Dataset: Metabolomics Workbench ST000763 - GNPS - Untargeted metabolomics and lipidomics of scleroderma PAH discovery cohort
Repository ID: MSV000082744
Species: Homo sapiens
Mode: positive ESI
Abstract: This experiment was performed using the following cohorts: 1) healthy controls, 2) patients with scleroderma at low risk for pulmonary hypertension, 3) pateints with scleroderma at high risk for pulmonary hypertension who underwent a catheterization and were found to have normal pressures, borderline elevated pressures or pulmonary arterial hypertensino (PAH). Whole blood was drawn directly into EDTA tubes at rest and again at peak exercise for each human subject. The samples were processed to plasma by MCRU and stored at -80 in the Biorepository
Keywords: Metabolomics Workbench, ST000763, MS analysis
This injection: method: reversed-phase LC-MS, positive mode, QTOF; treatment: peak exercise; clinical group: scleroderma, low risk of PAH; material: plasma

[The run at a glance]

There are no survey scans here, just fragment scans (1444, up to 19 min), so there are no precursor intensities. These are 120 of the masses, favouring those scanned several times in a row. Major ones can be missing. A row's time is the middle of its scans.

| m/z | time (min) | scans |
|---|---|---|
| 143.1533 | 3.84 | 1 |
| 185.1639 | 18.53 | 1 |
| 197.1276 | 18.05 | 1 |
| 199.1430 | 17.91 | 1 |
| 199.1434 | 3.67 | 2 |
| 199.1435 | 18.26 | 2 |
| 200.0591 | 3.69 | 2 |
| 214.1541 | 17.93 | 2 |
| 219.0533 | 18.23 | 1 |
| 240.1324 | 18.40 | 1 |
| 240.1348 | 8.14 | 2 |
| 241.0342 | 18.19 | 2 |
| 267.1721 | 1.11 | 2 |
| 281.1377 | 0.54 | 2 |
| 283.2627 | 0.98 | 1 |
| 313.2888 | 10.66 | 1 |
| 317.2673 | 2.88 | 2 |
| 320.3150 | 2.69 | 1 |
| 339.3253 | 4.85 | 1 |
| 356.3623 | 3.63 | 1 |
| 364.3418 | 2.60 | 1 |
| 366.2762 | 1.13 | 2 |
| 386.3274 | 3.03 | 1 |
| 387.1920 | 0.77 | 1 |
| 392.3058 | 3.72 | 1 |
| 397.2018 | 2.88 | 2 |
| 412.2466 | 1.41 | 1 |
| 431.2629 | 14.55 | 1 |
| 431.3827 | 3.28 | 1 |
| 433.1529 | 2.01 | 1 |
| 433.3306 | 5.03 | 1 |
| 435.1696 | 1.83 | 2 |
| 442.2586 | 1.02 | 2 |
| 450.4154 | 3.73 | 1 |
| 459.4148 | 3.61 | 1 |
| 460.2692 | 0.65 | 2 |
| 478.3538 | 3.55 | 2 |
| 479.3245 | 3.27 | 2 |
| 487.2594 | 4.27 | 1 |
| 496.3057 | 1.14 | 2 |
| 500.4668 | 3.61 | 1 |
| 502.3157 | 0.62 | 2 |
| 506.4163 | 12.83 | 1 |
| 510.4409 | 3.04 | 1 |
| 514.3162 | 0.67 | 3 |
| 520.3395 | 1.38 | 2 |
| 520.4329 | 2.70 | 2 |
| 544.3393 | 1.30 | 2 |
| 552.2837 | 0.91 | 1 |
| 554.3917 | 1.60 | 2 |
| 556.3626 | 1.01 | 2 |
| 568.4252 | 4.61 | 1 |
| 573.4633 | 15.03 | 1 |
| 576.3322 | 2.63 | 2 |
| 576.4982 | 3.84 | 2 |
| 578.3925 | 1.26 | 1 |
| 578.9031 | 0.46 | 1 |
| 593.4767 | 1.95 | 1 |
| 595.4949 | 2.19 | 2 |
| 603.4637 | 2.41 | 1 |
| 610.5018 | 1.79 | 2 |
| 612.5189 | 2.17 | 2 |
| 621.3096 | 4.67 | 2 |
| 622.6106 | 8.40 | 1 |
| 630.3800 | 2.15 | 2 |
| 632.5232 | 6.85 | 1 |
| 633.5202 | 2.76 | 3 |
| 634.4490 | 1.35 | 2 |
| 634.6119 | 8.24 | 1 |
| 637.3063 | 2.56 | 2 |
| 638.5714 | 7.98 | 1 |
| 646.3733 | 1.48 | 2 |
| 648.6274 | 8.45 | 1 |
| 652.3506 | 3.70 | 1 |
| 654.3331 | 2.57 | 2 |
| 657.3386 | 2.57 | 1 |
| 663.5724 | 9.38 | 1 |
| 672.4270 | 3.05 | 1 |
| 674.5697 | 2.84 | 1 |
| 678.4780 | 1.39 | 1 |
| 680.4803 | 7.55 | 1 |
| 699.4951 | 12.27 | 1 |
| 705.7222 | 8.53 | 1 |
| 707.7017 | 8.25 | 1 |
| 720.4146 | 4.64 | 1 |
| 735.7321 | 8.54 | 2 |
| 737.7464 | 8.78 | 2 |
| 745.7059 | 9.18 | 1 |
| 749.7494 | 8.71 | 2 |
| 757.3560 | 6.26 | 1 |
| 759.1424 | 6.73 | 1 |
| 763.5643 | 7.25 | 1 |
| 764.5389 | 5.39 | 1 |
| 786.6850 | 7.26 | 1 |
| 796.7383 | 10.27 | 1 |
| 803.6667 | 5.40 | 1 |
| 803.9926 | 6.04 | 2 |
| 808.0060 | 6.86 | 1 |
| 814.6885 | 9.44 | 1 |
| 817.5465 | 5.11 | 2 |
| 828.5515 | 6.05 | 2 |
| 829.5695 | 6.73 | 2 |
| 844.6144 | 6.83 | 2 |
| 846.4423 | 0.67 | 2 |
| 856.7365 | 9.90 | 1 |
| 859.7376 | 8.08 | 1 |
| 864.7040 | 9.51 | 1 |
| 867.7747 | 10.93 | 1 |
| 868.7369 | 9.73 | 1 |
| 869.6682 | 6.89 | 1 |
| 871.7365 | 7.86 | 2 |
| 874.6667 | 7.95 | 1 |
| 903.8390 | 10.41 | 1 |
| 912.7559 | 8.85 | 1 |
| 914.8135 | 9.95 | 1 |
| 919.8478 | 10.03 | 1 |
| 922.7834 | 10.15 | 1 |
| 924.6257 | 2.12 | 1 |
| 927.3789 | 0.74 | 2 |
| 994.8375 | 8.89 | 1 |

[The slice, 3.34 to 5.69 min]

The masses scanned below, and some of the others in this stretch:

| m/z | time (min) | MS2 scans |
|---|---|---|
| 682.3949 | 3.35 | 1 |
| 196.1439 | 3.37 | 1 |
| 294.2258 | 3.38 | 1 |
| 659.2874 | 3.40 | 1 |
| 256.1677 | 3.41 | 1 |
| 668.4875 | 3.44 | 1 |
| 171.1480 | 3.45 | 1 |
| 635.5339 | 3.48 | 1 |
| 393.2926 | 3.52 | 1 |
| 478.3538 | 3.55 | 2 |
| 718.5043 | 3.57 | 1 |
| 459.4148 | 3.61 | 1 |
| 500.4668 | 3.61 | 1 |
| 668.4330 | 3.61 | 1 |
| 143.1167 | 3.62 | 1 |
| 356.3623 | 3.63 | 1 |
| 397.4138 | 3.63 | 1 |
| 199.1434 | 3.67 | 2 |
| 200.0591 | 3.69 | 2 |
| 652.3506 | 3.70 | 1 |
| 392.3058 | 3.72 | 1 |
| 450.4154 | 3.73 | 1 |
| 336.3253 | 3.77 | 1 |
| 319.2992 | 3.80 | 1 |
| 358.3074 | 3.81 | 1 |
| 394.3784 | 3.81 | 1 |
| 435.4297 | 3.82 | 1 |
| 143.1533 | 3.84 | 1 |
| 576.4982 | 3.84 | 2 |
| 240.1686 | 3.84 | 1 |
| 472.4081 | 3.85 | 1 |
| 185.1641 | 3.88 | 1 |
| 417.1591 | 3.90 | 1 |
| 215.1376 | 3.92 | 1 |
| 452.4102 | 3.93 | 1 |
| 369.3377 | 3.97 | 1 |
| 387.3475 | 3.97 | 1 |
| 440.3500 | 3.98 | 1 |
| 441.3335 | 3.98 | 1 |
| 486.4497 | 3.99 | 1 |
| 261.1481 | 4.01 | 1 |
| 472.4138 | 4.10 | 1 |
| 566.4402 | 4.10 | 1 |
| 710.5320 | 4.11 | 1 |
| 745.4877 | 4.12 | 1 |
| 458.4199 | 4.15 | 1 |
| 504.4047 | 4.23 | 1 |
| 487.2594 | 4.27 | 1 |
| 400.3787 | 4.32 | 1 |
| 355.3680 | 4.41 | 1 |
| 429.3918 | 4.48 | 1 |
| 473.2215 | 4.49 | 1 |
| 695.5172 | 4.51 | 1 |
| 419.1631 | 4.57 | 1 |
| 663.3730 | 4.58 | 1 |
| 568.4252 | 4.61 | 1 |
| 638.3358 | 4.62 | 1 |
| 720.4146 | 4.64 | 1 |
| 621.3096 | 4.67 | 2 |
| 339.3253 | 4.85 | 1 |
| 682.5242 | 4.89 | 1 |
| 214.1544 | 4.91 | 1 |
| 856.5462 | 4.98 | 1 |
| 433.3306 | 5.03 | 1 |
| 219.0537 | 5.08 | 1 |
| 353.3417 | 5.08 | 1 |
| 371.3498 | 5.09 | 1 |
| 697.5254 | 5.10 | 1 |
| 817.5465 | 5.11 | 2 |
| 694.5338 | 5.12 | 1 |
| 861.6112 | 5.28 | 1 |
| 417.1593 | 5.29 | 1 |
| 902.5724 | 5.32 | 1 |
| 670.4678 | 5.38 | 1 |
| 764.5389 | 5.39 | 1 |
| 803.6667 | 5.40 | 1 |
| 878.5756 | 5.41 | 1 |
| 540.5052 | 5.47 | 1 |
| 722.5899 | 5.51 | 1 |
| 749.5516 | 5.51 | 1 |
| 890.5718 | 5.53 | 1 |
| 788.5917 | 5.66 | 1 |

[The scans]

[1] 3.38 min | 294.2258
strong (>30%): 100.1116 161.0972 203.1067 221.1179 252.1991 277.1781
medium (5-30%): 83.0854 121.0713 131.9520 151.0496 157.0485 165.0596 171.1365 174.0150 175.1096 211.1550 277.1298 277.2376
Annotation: Fragments with one fitting formula: 100.1116 C6H14N+, 83.0854 C6H11+. No formula scored well. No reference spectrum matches.

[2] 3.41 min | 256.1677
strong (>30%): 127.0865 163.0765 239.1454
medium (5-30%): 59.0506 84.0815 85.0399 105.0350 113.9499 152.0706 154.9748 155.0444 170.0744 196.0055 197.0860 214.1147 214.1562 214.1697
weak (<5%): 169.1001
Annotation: Fragments with one fitting formula: 85.0399 C3H5N2O+, 84.0815 C5H10N+. Often a marker: 84.0815 (lysine or pipecolate immonium); isomers are possible. No formula scored well. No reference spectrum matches.

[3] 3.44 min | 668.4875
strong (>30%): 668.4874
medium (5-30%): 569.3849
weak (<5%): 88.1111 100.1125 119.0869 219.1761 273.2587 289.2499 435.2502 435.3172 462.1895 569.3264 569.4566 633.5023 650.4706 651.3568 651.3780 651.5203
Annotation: Fragments with one fitting formula: 100.1125 C6H14N+, 88.1111 C5H14N+. No formula scored well. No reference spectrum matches.

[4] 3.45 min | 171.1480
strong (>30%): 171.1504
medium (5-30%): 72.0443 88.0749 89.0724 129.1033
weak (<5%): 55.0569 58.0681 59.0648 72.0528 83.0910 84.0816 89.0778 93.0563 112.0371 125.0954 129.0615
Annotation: Ion C9H19N2O+, likely [M+H]+ of C9H18N2O; structure open. A better scan would help confirm this. Confidence 0.81.
Structure candidates for C9H18N2O [M+H]+, most likely first:
- 3-Cyclohexyl-1,1-dimethylurea, CN(C)C(=O)NC1CCCCC1, p=23%
- N,N,4,4,6-pentamethyl-5,6-dihydro-1,3-oxazin-2-amine, CC1CC(C)(C)N=C(N(C)C)O1, p=3%
- something else, p=74%
Assigned peaks:
- 171.1504: C9H19N2O+ precursor
- 129.1033: C6H13N2O+
- 125.0954: C8H13O+
- 88.0749: C4H10NO+
- 84.0816: C5H10N+
- 72.0443: C3H6NO+

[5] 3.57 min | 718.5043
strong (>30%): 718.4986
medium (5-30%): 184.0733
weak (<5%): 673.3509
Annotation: A weak lead: PS O-32:2, C38H72NO9P, [M+H]+. A better scan would help confirm this. Confidence 0.63.
Assigned peaks:
- 718.4986: C38H73NO9P+ precursor
- 184.0733: C5H15NO4P+

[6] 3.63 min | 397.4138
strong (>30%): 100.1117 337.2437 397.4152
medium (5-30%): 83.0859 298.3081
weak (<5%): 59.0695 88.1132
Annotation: The ion is C25H53N2O+. Confidence 0.94.
Structure candidates for C25H52N2O [M+H]+, most likely first:
- CCCCCCCCCCCCCCCCCCC(=O)NCCCCCCN (in silico), p=14%
- something else, p=86%
Assigned peaks:
- 397.4152: C25H53N2O+ precursor
- 100.1117: C6H14N+
- 88.1132: C5H14N+
- 83.0859: C6H11+

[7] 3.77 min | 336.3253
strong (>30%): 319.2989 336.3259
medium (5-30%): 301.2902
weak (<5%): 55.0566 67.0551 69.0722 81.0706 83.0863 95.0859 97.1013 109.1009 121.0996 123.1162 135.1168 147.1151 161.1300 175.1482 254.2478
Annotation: The ion is C22H42NO+. Confidence 0.99.
Assigned peaks:
- 336.3259: C22H42NO+ precursor
- 319.2989: C22H39O+
- 301.2902: C22H37+
- 254.2478: C16H32NO+
- 175.1482: C13H19+
- 135.1168: C10H15+
- 123.1162: C9H15+
- 109.1009: C8H13+
- 97.1013: C7H13+
- 95.0859: C7H11+
- 83.0863: C6H11+
- 81.0706: C6H9+
- 67.0551: C5H7+

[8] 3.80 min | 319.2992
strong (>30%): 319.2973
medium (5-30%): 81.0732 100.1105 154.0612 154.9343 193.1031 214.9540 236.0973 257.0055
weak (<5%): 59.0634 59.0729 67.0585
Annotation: Best ion formula, uncertain: C22H39O+. A better scan would help confirm this.

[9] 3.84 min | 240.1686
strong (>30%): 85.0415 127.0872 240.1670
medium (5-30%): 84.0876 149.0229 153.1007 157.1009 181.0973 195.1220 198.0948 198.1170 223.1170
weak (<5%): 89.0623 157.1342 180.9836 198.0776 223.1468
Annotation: No formula scored well. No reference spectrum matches.

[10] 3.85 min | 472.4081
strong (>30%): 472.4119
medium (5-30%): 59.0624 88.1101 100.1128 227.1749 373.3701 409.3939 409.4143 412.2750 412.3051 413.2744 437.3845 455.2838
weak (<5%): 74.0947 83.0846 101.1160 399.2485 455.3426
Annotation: Fragments with one fitting formula: 100.1128 C6H14N+, 83.0846 C6H11+. No formula scored well. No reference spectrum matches.

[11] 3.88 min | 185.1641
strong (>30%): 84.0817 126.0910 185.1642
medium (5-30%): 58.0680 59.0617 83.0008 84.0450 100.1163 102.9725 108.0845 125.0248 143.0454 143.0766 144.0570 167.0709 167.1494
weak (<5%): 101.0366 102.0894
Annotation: Best ion formula, uncertain: C10H21N2O+. Confidence 0.80.
Assigned peaks:
- 185.1642: C10H21N2O+ precursor
- 126.0910: C7H12NO+
- 84.0817: C5H10N+
- 84.0450: C4H6NO+

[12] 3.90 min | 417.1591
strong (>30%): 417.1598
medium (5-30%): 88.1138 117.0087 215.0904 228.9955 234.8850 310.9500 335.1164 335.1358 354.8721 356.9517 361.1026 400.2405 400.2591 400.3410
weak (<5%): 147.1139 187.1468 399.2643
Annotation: No formula scored well. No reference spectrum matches.

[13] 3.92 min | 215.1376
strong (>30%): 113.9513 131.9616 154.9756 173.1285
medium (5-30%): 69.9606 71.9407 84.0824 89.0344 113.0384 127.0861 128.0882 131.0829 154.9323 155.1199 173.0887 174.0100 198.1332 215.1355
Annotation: Best ion formula, uncertain: C10H19N2O3+. This ion alone may not settle the call. Much of the strong signal is not assigned to this ion.

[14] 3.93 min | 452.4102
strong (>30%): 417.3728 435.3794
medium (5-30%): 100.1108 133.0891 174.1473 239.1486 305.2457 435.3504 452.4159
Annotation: Best ion formula, uncertain: C28H54NO3+. This ion alone may not settle the call. Confidence 0.56.
Assigned peaks:
- 417.3728: C28H49O2+

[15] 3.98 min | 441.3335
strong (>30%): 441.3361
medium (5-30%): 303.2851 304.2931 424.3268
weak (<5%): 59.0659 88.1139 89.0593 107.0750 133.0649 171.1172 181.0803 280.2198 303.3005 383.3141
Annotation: The ion is C27H46NaO3+. This ion alone may not settle the call.

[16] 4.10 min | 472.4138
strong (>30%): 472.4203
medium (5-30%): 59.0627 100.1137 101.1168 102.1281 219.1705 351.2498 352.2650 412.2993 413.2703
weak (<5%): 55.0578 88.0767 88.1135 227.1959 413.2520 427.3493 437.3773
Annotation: Fragments with one fitting formula: 102.1281 C6H16N+, 88.0767 C4H10NO+. No formula scored well. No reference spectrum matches.

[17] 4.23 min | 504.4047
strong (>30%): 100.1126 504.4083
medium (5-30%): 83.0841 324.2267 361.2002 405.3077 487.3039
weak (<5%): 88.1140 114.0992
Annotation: Best ion formula, uncertain: C31H54NO4+. A better scan would help confirm this. Confidence 0.71.
Assigned peaks:
- 504.4083: C31H54NO4+ precursor
- 100.1126: C6H14N+

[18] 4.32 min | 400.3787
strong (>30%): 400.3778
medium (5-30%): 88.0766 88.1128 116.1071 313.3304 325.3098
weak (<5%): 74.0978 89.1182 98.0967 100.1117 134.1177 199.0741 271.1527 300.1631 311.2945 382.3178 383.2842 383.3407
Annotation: Ion C24H50NO3+, likely [M+H]+ of C24H49NO3; structure open. Confidence 0.94. Class: Fatty Acyls.
Structure candidates for C24H49NO3 [M+H]+, most likely first:
- N,N-bis(3-hydroxypropyl)octadecanamide, CCCCCCCCCCCCCCCCCC(=O)N(CCCO)CCCO, p=10%
- N,N-bis(2-hydroxypropyl)octadecanamide, CCCCCCCCCCCCCCCCCC(=O)N(CC(C)O)CC(C)O, p=4%
- something else, p=86%
Assigned peaks:
- 400.3778: C24H50NO3+ precursor
- 325.3098: C21H41O2+
- 311.2945: C20H39O2+
- 134.1177: C6H16NO2+
- 116.1071: C6H14NO+
- 100.1117: C6H14N+
- 98.0967: C6H12N+
- 88.1128: C5H14N+
- 88.0766: C4H10NO+

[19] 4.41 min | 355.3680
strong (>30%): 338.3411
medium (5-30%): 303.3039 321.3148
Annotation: Best ion formula, uncertain: C22H47N2O+. Confidence 0.81.
Assigned peaks:
- 338.3411: C22H44NO+

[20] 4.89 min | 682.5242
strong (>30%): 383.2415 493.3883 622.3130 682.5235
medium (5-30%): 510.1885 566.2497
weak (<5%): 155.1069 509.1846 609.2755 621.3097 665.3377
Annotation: Best ion formula, uncertain: C39H72NO8+.
Assigned peaks:
- 682.5235: C39H72NO8+ precursor
- 493.3883: C30H53O5+
- 383.2415: C21H35O6+
- 155.1069: C9H15O2+

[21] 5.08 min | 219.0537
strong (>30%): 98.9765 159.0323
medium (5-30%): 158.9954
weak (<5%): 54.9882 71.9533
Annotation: Reads as metal adduct ion. Confidence 0.60.

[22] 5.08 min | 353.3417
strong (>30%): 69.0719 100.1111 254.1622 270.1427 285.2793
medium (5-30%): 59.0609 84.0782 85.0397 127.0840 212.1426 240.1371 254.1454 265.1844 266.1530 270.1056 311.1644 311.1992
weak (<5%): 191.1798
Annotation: Mass differences fit C5H8 to 285.2793. Fragments with one fitting formula: 85.0397 C3H5N2O+, 59.0609 C2H7N2+. No formula scored well. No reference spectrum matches.

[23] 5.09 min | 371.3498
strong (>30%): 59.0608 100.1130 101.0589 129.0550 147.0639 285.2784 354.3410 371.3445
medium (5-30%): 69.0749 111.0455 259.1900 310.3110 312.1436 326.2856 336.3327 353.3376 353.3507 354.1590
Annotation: Fragments with one fitting formula: 129.0550 C6H9O3+, 100.1130 C6H14N+, 59.0608 C2H7N2+. No formula scored well. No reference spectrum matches.

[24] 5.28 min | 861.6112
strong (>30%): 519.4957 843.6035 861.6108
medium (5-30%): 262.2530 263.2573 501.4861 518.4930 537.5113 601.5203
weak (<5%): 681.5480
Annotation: A weak lead: Hex2Cer 34:2;O2, C46H85NO13, [M+H]+. The selected precursor is its M+1 isotope peak. Confidence 0.67.

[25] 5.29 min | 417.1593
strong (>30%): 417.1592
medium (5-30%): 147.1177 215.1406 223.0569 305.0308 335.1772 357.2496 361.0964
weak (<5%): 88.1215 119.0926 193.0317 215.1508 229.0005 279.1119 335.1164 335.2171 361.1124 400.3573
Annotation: The ion is C19H31O6P2+. A better scan would help confirm this.

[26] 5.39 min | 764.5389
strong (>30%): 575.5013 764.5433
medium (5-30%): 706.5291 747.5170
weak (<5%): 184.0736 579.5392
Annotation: Lipid: PG 34:2 (C40H75O10P, [M+NH4]+).
Assigned peaks:
- 764.5433: C40H79NO10P+ precursor
- 747.5170: C40H76O10P+
- 575.5013: C37H67O4+

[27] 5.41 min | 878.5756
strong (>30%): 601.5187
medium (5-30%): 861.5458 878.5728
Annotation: Ion C45H85NO13P+, likely [M+NH4]+ of C45H81O13P; structure open. Confidence 0.95. Class: Glycerophospholipids.
Assigned peaks:
- 878.5728: C45H85NO13P+ precursor
- 861.5458: C45H82O13P+
- 601.5187: C39H69O4+

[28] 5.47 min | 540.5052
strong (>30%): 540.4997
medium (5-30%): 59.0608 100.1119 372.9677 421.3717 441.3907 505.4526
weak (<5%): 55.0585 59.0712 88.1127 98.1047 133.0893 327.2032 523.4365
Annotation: Fragments with one fitting formula: 100.1119 C6H14N+, 88.1127 C5H14N+, 59.0608 C2H7N2+. No formula scored well. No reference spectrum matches.

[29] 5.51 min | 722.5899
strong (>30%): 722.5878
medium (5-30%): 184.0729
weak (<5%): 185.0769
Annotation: Ion C39H82N2O7P+, likely [M+H]+ of C39H81N2O7P; structure open. The selected precursor is its M+1 isotope peak. Confidence 0.71.

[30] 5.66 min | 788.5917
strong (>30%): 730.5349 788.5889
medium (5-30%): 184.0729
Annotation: Best ion formula, uncertain: C42H83N3O8P+. Confidence 0.58.
Structure candidates for C42H82N3O8P [M+H]+, most likely first:
- CCCCCCCCCCCCCCCC(=O)OCC(COP(=O)([O-])OCC[N+](C)(C)C)OC(=O)CCCCCCCCCCCCC1(CCCC)N=N1, p=14%
- CCCCCCCCCCCCCCCCCC(=O)OCC(COP(=O)([O-])OCC[N+](C)(C)C)OC(=O)CCCCCCCCCCC1(CCCC)N=N1, p=5%
- CCCCCCCCCCCCCCCCCC(=O)OCC(COP(=O)([O-])OCC[N+](C)(C)C)OC(=O)CCCCC1(CCCCCCCCCC)N=N1, p=3%
- something else, p=78%
Assigned peaks:
- 788.5889: C42H83N3O8P+ precursor
- 730.5349: C40H77NO8P+

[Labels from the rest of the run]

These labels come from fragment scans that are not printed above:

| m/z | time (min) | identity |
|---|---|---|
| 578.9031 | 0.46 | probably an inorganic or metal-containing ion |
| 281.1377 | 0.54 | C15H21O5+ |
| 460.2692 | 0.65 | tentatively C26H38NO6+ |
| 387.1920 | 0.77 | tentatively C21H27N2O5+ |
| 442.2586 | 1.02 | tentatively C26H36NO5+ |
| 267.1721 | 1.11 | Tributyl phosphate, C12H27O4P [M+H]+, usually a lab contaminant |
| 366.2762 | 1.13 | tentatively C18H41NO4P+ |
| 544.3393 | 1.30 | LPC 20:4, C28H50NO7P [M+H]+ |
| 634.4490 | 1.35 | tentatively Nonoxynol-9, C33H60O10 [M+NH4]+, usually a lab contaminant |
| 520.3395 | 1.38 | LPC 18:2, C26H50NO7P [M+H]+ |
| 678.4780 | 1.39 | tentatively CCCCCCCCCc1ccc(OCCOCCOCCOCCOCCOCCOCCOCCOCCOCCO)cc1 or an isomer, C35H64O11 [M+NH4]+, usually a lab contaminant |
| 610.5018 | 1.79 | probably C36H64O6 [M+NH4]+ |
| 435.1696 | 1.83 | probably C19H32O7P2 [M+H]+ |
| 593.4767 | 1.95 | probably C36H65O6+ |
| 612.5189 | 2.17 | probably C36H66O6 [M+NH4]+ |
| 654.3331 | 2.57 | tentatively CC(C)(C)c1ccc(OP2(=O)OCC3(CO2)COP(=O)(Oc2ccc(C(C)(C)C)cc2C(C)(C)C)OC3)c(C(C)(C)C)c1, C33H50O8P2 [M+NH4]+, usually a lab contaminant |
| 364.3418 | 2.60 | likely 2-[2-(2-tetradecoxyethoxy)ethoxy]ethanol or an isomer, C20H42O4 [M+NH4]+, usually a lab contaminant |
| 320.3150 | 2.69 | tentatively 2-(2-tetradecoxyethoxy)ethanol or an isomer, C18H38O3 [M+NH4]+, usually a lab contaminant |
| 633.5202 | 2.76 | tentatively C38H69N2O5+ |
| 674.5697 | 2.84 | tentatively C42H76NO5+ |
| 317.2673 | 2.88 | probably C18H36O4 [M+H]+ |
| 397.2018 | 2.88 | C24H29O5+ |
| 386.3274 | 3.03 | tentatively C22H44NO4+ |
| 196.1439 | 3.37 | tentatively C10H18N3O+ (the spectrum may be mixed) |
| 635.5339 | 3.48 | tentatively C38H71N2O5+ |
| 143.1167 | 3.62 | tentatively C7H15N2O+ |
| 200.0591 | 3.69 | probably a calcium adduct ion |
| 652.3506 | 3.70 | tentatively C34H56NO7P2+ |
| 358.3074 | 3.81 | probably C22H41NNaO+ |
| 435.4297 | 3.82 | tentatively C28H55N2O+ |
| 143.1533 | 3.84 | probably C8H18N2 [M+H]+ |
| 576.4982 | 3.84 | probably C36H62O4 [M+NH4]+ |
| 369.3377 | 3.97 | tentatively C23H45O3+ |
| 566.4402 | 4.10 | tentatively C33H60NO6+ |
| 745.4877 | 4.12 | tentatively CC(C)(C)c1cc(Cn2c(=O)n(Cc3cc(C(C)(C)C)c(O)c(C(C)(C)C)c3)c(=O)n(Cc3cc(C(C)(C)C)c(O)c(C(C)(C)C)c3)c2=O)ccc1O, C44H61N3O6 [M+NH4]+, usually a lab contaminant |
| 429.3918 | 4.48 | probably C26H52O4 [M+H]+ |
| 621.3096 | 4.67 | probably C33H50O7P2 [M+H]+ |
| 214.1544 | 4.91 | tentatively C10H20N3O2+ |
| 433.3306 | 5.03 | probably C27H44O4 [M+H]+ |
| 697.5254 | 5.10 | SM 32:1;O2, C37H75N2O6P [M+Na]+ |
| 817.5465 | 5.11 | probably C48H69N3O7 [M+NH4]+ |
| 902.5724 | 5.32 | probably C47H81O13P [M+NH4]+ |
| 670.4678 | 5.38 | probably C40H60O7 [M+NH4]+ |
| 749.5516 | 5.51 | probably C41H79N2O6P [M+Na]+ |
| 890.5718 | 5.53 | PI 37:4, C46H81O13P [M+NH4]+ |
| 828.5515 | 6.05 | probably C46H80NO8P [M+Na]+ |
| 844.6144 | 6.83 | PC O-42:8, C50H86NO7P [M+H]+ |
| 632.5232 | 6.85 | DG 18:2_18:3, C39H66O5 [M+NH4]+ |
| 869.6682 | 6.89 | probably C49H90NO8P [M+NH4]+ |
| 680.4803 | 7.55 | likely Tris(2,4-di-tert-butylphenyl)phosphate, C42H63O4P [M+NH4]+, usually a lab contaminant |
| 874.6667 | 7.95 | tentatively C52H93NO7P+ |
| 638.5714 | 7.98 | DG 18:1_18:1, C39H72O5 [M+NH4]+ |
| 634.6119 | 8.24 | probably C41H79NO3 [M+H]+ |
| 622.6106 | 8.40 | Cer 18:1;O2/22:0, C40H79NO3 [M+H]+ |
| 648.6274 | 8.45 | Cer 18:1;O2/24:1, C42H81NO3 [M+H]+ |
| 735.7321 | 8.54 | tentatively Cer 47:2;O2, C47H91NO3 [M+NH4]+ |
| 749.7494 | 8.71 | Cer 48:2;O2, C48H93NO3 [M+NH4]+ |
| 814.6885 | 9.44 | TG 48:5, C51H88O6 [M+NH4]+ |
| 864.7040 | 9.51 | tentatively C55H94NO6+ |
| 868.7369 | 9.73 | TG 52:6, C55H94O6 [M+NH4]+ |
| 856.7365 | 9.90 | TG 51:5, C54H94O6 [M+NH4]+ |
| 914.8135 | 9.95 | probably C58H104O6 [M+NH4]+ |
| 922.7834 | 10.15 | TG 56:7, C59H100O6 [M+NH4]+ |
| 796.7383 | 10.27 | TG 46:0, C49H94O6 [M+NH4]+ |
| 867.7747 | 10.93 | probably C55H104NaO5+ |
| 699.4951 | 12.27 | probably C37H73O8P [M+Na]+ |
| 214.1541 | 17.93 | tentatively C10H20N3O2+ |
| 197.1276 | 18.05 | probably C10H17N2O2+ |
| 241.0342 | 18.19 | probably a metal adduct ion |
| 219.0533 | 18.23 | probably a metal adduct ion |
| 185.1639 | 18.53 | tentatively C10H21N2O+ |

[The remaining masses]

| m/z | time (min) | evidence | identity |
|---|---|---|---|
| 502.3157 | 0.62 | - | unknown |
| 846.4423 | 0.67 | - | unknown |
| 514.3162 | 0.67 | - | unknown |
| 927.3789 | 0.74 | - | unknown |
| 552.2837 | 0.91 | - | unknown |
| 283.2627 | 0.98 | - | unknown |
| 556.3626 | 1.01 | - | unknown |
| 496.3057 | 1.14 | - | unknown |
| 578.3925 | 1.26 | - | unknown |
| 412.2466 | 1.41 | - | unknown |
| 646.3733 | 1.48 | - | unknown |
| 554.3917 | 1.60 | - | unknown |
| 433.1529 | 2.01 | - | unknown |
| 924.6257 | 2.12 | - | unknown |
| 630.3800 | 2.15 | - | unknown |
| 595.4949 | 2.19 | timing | probably [M+H]+ of the molecule that gives 612.5189 (C36H66O6) |
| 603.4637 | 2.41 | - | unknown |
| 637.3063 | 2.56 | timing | probably [M+H]+ of the molecule that gives 654.3331 (C33H50O8P2), usually a lab contaminant |
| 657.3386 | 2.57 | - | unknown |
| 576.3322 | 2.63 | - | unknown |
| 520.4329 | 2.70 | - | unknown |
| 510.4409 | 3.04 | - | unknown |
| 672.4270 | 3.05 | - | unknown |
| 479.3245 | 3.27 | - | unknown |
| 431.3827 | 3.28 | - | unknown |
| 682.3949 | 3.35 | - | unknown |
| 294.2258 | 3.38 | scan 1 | unknown |
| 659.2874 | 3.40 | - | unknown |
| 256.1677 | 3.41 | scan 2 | unknown |
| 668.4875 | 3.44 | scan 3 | unknown |
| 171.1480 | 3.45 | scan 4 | probably C9H18N2O [M+H]+ |
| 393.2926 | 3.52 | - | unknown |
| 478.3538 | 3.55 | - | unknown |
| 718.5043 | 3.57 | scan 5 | tentatively PS O-32:2, C38H72NO9P [M+H]+ |
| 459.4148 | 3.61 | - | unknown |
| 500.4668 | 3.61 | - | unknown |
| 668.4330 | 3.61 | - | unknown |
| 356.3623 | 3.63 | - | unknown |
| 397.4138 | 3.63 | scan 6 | C25H53N2O+ |
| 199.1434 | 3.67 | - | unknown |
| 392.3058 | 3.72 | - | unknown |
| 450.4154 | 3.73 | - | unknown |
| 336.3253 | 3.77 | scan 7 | C22H42NO+ |
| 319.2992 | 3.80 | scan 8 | tentatively C22H39O+ |
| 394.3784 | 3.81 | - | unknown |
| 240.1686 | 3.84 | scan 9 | unknown |
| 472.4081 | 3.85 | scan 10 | unknown |
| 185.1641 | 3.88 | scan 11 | tentatively C10H21N2O+ |
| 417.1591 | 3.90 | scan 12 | unknown |
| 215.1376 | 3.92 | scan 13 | tentatively C10H19N2O3+ (the spectrum may be mixed) |
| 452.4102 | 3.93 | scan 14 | tentatively C28H54NO3+ |
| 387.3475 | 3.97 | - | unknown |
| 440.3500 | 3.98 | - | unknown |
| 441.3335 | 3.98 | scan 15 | probably C27H46NaO3+ |
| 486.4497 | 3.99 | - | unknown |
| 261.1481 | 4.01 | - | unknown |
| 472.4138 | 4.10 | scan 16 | unknown |
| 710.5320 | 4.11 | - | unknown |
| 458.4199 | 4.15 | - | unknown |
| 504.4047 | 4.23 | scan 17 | tentatively C31H54NO4+ |
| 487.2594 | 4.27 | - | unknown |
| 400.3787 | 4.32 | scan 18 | probably C24H49NO3 [M+H]+ |
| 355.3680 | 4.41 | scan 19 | tentatively C22H47N2O+ |
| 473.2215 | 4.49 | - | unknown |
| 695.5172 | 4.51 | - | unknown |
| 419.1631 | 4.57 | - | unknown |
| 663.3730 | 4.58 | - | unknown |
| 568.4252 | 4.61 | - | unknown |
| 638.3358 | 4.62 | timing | probably [M+NH4]+ of the molecule that gives 621.3096 (C33H50O7P2) |
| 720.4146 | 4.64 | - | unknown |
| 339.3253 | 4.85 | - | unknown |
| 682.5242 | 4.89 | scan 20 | tentatively C39H72NO8+ |
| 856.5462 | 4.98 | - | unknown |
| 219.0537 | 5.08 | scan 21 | probably a metal adduct ion |
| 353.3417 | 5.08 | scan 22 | unknown |
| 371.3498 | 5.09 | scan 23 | unknown |
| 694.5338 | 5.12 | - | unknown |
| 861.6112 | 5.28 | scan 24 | perhaps an isotope peak of C46H86NO13+ |
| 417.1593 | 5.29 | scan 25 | probably C19H31O6P2+ |
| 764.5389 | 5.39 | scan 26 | PG 34:2 or its isomer BMP, C40H75O10P [M+NH4]+ |
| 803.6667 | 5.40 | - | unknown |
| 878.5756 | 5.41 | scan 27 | probably C45H81O13P [M+NH4]+ |
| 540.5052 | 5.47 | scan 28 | unknown |
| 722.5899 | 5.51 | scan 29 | perhaps an isotope peak of C39H82N2O7P+ |
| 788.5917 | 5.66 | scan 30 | tentatively C42H83N3O8P+ |
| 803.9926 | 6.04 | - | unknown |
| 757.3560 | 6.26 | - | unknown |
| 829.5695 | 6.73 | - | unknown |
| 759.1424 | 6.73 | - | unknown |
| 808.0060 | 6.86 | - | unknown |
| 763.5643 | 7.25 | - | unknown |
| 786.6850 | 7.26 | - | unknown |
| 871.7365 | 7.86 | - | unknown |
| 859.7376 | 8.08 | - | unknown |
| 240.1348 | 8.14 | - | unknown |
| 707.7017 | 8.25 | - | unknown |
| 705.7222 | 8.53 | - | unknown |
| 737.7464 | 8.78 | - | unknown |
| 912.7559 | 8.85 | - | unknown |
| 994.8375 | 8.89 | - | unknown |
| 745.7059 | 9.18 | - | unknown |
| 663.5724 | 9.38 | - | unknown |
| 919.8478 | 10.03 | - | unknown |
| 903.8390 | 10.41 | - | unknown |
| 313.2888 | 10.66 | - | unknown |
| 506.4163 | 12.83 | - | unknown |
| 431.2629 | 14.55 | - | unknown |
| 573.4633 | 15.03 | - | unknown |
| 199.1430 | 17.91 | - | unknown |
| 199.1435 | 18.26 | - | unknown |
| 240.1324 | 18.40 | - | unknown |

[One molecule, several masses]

- At 2.17 min, 2 masses probably come from one molecule, C36H66O6: 612.5189 [M+NH4]+ and 595.4949 [M+H]+.
- At 2.57 min, 2 masses probably come from one molecule, tentatively CC(C)(C)c1ccc(OP2(=O)OCC3(CO2)COP(=O)(Oc2ccc(C(C)(C)C)cc2C(C)(C)C)OC3)c(C(C)(C)C)c1 (C33H50O8P2), usually a lab contaminant: 654.3331 [M+NH4]+ and 637.3063 [M+H]+.
- At 4.67 min, 2 masses probably come from one molecule, C33H50O7P2: 621.3096 [M+H]+ and 638.3358 [M+NH4]+.